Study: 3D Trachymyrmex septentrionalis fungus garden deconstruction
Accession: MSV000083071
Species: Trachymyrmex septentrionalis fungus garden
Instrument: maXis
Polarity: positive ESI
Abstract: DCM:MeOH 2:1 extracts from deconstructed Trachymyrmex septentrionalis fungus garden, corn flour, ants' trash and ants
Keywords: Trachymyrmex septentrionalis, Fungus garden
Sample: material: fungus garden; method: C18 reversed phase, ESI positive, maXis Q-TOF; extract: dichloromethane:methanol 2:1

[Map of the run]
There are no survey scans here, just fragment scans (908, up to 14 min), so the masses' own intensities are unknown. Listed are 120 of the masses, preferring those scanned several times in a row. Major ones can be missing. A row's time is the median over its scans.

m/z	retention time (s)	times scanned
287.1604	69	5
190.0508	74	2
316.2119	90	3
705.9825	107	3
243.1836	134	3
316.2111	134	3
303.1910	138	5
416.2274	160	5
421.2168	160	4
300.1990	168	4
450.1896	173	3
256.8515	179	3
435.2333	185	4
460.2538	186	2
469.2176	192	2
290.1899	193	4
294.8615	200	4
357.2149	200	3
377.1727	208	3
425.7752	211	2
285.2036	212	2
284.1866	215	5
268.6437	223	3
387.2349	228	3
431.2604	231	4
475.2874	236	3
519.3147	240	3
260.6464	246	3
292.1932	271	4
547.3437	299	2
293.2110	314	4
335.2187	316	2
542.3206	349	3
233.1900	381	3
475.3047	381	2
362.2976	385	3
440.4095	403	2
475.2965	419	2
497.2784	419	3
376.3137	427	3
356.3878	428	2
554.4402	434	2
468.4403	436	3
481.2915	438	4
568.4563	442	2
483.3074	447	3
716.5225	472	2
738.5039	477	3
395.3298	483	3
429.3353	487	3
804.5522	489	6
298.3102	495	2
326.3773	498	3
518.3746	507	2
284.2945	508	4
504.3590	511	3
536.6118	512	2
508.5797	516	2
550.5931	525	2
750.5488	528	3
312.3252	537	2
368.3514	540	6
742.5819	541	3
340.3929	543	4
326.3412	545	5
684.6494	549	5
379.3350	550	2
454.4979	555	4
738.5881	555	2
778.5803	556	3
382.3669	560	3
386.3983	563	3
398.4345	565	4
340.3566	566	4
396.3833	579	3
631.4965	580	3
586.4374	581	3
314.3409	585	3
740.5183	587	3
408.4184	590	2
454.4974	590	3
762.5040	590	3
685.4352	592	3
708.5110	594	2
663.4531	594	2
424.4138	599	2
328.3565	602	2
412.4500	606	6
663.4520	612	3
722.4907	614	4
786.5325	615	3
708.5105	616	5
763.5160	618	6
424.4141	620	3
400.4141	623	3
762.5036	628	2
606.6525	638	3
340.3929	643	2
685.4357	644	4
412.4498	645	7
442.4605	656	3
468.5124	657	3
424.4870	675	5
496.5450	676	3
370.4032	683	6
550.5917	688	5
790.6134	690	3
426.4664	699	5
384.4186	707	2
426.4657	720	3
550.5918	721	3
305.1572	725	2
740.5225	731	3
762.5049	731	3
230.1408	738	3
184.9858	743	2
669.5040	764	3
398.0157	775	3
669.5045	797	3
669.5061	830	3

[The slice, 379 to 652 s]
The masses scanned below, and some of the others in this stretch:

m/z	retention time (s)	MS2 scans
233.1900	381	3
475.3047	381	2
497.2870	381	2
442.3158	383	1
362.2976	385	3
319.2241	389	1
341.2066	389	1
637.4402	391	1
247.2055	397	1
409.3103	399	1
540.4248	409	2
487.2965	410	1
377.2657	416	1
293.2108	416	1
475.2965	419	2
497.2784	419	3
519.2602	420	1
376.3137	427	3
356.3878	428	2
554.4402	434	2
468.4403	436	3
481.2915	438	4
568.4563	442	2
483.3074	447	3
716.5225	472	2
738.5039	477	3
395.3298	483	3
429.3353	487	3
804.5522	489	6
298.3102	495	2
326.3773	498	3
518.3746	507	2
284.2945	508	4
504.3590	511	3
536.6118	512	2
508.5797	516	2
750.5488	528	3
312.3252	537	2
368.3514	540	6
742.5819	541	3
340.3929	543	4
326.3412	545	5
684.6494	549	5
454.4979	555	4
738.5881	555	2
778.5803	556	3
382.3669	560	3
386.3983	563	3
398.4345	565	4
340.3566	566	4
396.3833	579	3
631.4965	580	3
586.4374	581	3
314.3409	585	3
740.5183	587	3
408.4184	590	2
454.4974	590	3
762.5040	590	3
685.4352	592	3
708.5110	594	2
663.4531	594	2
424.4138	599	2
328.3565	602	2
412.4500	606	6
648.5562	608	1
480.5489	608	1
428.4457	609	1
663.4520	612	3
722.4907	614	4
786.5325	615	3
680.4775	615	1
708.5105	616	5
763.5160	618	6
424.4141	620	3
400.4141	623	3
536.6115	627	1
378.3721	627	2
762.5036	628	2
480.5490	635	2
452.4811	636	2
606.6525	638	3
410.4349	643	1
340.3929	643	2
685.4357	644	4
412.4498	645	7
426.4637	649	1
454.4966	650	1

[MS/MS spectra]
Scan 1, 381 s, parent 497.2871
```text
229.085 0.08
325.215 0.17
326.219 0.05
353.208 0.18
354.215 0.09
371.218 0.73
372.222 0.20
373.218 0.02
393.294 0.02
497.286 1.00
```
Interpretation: Ion C28H42NaO6+, likely [M+Na]+ of C28H42O6; structure open. Likely class: Prenol lipids.
Assigned peaks: 497.286: C28H42NaO6+ (precursor); 371.218: C21H32NaO4+; 353.208: C21H30NaO3+; 325.215: C20H30NaO2+

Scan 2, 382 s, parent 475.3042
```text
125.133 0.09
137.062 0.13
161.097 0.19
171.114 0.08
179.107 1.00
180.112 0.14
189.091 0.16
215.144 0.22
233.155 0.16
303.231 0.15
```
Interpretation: Elutes with scan 1, and the two masses fit one molecule, C28H42O6, as [M+Na]+ there and [M+H]+ here. The ion is then C28H43O6+.
Assigned peaks: 303.231: C20H31O2+; 233.155: C15H21O2+; 215.144: C15H19O+; 189.091: C12H13O2+; 179.107: C11H15O2+; 161.097: C11H13O+; 125.133: C9H17+

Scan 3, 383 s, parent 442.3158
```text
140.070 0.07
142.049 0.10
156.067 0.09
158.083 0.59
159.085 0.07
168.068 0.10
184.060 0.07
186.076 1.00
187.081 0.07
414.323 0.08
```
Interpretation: Best ion formula, uncertain: C24H44NO6+.
Assigned peaks: 414.323: C23H44NO5+; 186.076: C8H12NO4+; 156.067: C7H10NO3+; 140.070: C7H10NO2+

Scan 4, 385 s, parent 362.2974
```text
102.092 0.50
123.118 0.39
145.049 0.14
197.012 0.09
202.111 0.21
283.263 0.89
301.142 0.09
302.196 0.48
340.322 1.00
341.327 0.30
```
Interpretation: By mass alone: 123.118 C9H15+.

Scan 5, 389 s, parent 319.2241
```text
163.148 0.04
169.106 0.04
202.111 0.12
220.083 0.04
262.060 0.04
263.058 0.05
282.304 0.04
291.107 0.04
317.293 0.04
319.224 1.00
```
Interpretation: Composition C18H32NaO3+; not identified further. This ion alone may not settle the call.

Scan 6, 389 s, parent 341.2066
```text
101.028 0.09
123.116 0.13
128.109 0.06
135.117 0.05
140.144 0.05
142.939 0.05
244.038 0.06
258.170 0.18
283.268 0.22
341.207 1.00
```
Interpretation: By mass alone: 140.144 C9H18N+, 135.117 C10H15+.

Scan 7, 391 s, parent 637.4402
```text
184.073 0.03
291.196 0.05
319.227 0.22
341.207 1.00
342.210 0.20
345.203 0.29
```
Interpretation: Formula candidates: C33H62N2NaO8+, score 0.08.

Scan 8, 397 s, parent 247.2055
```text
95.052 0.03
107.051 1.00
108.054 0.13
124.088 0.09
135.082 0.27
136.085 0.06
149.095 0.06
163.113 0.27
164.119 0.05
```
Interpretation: Best ion formula, uncertain: C17H27O+. Much of the strong signal is not assigned to this ion.

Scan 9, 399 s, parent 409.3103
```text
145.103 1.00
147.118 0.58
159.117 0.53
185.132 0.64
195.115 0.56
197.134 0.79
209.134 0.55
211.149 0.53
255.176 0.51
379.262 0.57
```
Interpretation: Best ion formula, uncertain: C28H41O2+.
Assigned peaks: 255.176: C18H23O+; 211.149: C16H19+; 209.134: C16H17+; 197.134: C15H17+; 185.132: C14H17+; 159.117: C12H15+; 147.118: C11H15+

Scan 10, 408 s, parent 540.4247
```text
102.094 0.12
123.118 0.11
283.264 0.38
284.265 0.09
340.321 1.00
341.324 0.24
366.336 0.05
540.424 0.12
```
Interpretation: Ion C31H58NO6+, likely [M+H]+ of C31H57NO6; structure open. Likely class: Fatty Acyls.
Chance of each structure for C31H57NO6 [M+H]+: CCCCCCCCCCCCCCCC(=O)OCCN1C(C)(C)CC(OC(=O)CCC(=O)O)CC1(C)C (in silico) (23%); something else (77%)
Assigned peaks: 540.424: C31H58NO6+ (precursor); 366.336: C23H44NO2+; 340.321: C21H42NO2+; 283.264: C18H35O2+

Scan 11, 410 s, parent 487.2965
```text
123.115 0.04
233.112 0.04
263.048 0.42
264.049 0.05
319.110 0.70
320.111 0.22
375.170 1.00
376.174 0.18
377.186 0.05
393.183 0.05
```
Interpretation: Best ion formula, uncertain: C29H44O4P+. This scan alone may not settle the call.

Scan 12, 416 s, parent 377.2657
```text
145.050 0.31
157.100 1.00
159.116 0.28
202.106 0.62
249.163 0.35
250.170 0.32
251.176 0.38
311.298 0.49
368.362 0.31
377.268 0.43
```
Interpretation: Composition C21H38NaO4+; not identified further. This ion alone may not settle the call. Much of the strong signal is not assigned to this ion.

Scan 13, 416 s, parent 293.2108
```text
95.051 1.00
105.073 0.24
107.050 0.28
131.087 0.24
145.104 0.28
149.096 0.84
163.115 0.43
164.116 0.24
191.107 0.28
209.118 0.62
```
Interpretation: Composition C18H29O3+; not identified further.
Assigned peaks: 209.118: C12H17O3+; 191.107: C12H15O2+; 149.096: C10H13O+; 131.087: C10H11+; 107.050: C7H7O+

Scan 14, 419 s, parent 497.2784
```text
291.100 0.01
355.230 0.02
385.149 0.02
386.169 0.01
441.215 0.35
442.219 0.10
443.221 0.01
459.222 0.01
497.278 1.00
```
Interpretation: Tentatively Cc1c(C)c(S(=O)(=O)NC(N)=NCCCC(N)C(=O)OC(C)(C)C)c(C)c2c1OC(C)(C)CC2 (C24H40N4O5S, [M+H]+). This scan alone may not settle the call.
Chance of each structure for C24H40N4O5S [M+H]+: Cc1c(C)c(S(=O)(=O)NC(N)=NCCCC(N)C(=O)OC(C)(C)C)c(C)c2c1OC(C)(C)CC2 (53%); something else (47%)
Assigned peaks: 497.278: C24H41N4O5S+ (precursor); 441.215: C20H33N4O5S+

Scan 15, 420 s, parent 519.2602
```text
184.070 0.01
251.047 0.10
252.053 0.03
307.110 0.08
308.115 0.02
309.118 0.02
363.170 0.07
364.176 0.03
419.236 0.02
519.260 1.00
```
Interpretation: Elutes with scan 14, and together they fit one molecule, C24H40N4O5S, as [M+H]+ there and [M+Na]+ here. So this ion is probably C24H40N4NaO5S+.
Assigned peaks: 519.260: C24H40N4NaO5S+ (precursor); 184.070: C5H11N3NaO3+

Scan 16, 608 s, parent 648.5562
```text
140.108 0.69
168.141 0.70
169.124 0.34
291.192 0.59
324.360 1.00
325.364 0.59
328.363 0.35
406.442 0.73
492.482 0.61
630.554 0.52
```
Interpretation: Best ion formula, uncertain: C40H74NO5+.

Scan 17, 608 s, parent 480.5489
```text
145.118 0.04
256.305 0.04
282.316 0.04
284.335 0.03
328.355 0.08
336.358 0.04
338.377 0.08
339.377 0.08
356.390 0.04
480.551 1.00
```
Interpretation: Best ion formula, uncertain: C33H70N+.

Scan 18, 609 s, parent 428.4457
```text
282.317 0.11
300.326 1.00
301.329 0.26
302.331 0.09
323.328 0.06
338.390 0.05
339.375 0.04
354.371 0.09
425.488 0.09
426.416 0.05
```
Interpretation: Formula candidates: C27H58NO2+, score 0.13.

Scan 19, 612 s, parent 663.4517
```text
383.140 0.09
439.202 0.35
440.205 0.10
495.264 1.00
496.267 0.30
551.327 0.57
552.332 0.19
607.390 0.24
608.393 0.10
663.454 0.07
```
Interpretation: [M+H]+, C42H63O4P, CC(C)(C)c1ccc(OP(=O)(Oc2ccc(C(C)(C)C)cc2C(C)(C)C)Oc2ccc(C(C)(C)C)cc2C(C)(C)C)c(C(C)(C)C)c1, Tris(2,4-di-tert-butylphenyl)phosphate [level 2] Regioisomers cannot be ruled out by MS2.
Assigned peaks: 663.454: C42H64O4P+ (precursor); 607.390: C38H56O4P+; 551.327: C34H48O4P+; 439.202: C26H32O4P+; 383.140: C22H24O4P+

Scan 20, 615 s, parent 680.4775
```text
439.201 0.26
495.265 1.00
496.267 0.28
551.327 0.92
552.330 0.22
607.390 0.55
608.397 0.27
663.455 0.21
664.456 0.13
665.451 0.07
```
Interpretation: Elutes with scan 19, and together they fit one molecule, C42H63O4P, as [M+H]+ there and [M+NH4]+ here. Likely Tris(2,4-di-tert-butylphenyl)phosphate, CC(C)(C)c1ccc(OP(=O)(Oc2ccc(C(C)(C)C)cc2C(C)(C)C)Oc2ccc(C(C)(C)C)cc2C(C)(C)C)c(C(C)(C)C)c1 (C42H63O4P, [M+NH4]+). Likely class: Organic phosphoric acids and derivatives.
Chance of each structure for C42H63O4P [M+NH4]+: Tris(2,4-di-tert-butylphenyl)phosphate, CC(C)(C)c1ccc(OP(=O)(Oc2ccc(C(C)(C)C)cc2C(C)(C)C)Oc2ccc(C(C)(C)C)cc2C(C)(C)C)c(C(C)(C)C)c1 (80%); something else (20%)
Assigned peaks: 663.455: C42H64O4P+; 608.397: C38H57O4P+•; 607.390: C38H56O4P+; 495.265: C30H40O4P+

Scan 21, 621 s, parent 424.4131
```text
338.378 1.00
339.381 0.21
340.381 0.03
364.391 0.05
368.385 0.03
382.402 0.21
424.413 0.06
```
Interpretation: Composition C27H54NO2+; not identified further. This scan alone may not settle the call.
Assigned peaks: 424.413: C27H54NO2+ (precursor); 338.378: C23H48N+

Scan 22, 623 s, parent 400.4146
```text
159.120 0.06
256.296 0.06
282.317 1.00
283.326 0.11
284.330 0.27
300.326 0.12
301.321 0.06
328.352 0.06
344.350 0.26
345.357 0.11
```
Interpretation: Best ion formula, uncertain: C25H54NO2+. This scan alone may not settle the call.
Assigned peaks: 300.326: C19H42NO+; 282.317: C19H40N+

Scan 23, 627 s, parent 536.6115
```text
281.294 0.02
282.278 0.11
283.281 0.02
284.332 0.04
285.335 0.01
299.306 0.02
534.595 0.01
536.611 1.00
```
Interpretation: Best ion formula, uncertain: C37H78N+.

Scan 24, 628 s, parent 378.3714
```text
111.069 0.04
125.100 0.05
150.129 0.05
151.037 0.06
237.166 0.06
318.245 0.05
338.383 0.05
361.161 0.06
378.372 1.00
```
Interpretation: Best ion formula, uncertain: C25H48NO+. This scan alone may not settle the call.

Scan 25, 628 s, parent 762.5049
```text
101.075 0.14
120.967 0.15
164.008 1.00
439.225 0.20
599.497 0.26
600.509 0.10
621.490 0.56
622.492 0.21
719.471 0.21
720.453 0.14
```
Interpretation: Ion C41H74NNaO8P+, likely [M+Na]+ of C41H74NO8P; structure open. Likely class: Glycerophospholipids.
Assigned peaks: 164.008: C2H8NNaO4P+

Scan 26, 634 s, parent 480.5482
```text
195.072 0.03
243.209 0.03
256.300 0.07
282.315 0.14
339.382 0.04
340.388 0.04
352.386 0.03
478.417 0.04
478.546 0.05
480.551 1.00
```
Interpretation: Best ion formula, uncertain: C33H70N+. This scan alone may not settle the call.

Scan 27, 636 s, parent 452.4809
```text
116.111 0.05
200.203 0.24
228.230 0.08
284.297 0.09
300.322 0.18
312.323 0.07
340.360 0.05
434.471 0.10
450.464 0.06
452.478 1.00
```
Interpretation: Precursor loses H2O to 434.471.

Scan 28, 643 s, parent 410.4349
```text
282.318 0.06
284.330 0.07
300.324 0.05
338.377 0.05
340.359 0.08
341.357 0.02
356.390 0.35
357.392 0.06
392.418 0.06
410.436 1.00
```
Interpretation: Best ion formula, uncertain: C27H56NO+. This scan alone may not settle the call.
Assigned peaks: 410.436: C27H56NO+ (precursor); 356.390: C23H50NO+; 340.359: C22H46NO+; 284.330: C19H42N+; 282.318: C19H40N+

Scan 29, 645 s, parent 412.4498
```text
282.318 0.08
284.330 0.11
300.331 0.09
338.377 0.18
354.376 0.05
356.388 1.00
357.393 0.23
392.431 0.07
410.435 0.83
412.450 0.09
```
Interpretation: Best ion formula, uncertain: C27H58NO+.
Assigned peaks: 412.450: C27H58NO+ (precursor); 356.388: C23H50NO+; 354.376: C23H48NO+; 338.377: C23H48N+; 282.318: C19H40N+

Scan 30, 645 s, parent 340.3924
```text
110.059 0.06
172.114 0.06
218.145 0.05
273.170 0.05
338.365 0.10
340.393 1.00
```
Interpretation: Best ion formula, uncertain: C23H50N+. This scan alone may not settle the call.

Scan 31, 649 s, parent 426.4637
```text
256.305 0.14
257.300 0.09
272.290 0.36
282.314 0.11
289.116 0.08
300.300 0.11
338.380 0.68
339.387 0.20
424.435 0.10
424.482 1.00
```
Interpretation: Best ion formula, uncertain: C28H60NO+. This scan alone may not settle the call. Much of the strong signal is not assigned to this ion.

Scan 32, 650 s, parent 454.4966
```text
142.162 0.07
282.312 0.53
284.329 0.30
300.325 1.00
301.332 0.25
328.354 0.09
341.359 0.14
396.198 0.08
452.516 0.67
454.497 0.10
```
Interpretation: Best ion formula, uncertain: C30H64NO+. This scan alone may not settle the call.

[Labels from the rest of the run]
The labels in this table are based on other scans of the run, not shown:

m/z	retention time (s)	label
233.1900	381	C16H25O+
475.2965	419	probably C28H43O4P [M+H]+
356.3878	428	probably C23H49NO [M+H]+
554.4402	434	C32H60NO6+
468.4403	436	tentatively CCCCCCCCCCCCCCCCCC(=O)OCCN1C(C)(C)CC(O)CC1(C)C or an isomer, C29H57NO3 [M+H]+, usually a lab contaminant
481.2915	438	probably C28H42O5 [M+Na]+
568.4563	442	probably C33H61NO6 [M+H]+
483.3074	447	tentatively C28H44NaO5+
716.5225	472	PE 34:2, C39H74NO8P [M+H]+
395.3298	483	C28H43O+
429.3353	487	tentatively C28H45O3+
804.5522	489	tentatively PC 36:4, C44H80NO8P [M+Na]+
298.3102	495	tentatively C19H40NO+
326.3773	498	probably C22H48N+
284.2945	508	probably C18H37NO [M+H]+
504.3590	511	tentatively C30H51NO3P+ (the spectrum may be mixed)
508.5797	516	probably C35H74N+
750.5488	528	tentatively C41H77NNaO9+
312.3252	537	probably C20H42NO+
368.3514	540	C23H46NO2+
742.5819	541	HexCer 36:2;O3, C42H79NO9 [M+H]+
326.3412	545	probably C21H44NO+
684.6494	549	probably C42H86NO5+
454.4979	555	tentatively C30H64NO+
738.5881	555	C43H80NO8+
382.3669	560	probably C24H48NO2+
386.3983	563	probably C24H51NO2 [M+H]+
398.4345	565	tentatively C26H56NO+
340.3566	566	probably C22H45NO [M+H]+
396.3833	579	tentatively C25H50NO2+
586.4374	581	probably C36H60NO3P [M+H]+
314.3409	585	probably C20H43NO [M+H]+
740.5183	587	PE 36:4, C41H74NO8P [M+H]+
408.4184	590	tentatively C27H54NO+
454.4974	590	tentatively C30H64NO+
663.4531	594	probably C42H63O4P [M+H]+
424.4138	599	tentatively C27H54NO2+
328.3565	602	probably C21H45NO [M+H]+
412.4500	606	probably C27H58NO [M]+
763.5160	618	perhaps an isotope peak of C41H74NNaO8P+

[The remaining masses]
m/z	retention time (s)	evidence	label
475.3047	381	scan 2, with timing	probably [M+H]+ of the molecule that gives 497.2870 (C28H42O6)
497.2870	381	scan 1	probably C28H42O6 [M+Na]+
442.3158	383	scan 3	tentatively C24H44NO6+
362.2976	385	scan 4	no label
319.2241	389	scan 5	probably C18H32NaO3+
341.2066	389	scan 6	no label
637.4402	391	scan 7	no label
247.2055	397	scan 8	tentatively C17H27O+ (the spectrum may be mixed)
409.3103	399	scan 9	tentatively C28H41O2+
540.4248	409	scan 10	probably C31H57NO6 [M+H]+
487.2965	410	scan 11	tentatively C29H44O4P+
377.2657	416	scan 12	probably C21H38NaO4+ (the spectrum may be mixed)
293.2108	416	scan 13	C18H29O3+
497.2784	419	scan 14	tentatively Cc1c(C)c(S(=O)(=O)NC(N)=NCCCC(N)C(=O)OC(C)(C)C)c(C)c2c1OC(C)(C)CC2, C24H40N4O5S [M+H]+
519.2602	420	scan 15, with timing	probably [M+Na]+ of the molecule that gives 497.2784 (C24H40N4O5S)
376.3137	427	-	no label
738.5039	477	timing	probably [M+Na]+ of the molecule that gives 716.5225 (PE 34:2)
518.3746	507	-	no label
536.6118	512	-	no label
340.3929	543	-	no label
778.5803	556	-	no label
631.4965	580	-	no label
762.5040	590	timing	probably [M+Na]+ of the molecule that gives 740.5183 (PE 36:4)
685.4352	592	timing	probably [M+Na]+ of the molecule that gives 663.4531 (C42H63O4P)
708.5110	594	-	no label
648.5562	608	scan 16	tentatively C40H74NO5+
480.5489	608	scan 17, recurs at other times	tentatively C33H70N+ (perhaps background, or a peak's tail)
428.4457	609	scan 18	no label
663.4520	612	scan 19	putatively Tris(2,4-di-tert-butylphenyl)phosphate, C42H63O4P [M+H]+, usually a lab contaminant
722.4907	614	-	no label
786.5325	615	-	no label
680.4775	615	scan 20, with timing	probably [M+NH4]+ of the molecule that gives 663.4520 (putatively Tris(2,4-di-tert-butylphenyl)phosphate), usually a lab contaminant
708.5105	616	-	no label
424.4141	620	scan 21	probably C27H54NO2+
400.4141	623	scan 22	tentatively C25H54NO2+
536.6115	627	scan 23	tentatively C37H78N+
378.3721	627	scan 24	tentatively C25H48NO+
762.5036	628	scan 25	probably C41H74NO8P [M+Na]+
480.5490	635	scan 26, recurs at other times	tentatively C33H70N+ (perhaps background, or a peak's tail)
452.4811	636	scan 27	no label
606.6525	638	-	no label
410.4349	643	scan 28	tentatively C27H56NO+
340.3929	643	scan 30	tentatively C23H50N+
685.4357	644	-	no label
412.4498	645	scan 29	tentatively C27H58NO+
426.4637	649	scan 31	tentatively C28H60NO+ (the spectrum may be mixed)
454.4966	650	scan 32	tentatively C30H64NO+

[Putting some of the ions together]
- At 381 s, 2 masses probably come from one molecule, C28H42O6: 497.2870 [M+Na]+ and 475.3047 [M+H]+.
- At 419 s, 2 masses probably come from one molecule, tentatively Cc1c(C)c(S(=O)(=O)NC(N)=NCCCC(N)C(=O)OC(C)(C)C)c(C)c2c1OC(C)(C)CC2 (C24H40N4O5S): 497.2784 [M+H]+ and 519.2602 [M+Na]+.
- At 472 s, 2 masses probably come from one molecule, PE 34:2 (C39H74NO8P): 716.5225 [M+H]+ and 738.5039 [M+Na]+.
- At 587 s, 2 masses probably come from one molecule, PE 36:4 (C41H74NO8P): 740.5183 [M+H]+ and 762.5040 [M+Na]+.
- At 594 s, 2 masses probably come from one molecule, C42H63O4P: 663.4531 [M+H]+ and 685.4352 [M+Na]+.
- At 612 s, 2 masses probably come from one molecule, putatively Tris(2,4-di-tert-butylphenyl)phosphate (C42H63O4P), usually a lab contaminant: 663.4520 [M+H]+ and 680.4775 [M+NH4]+.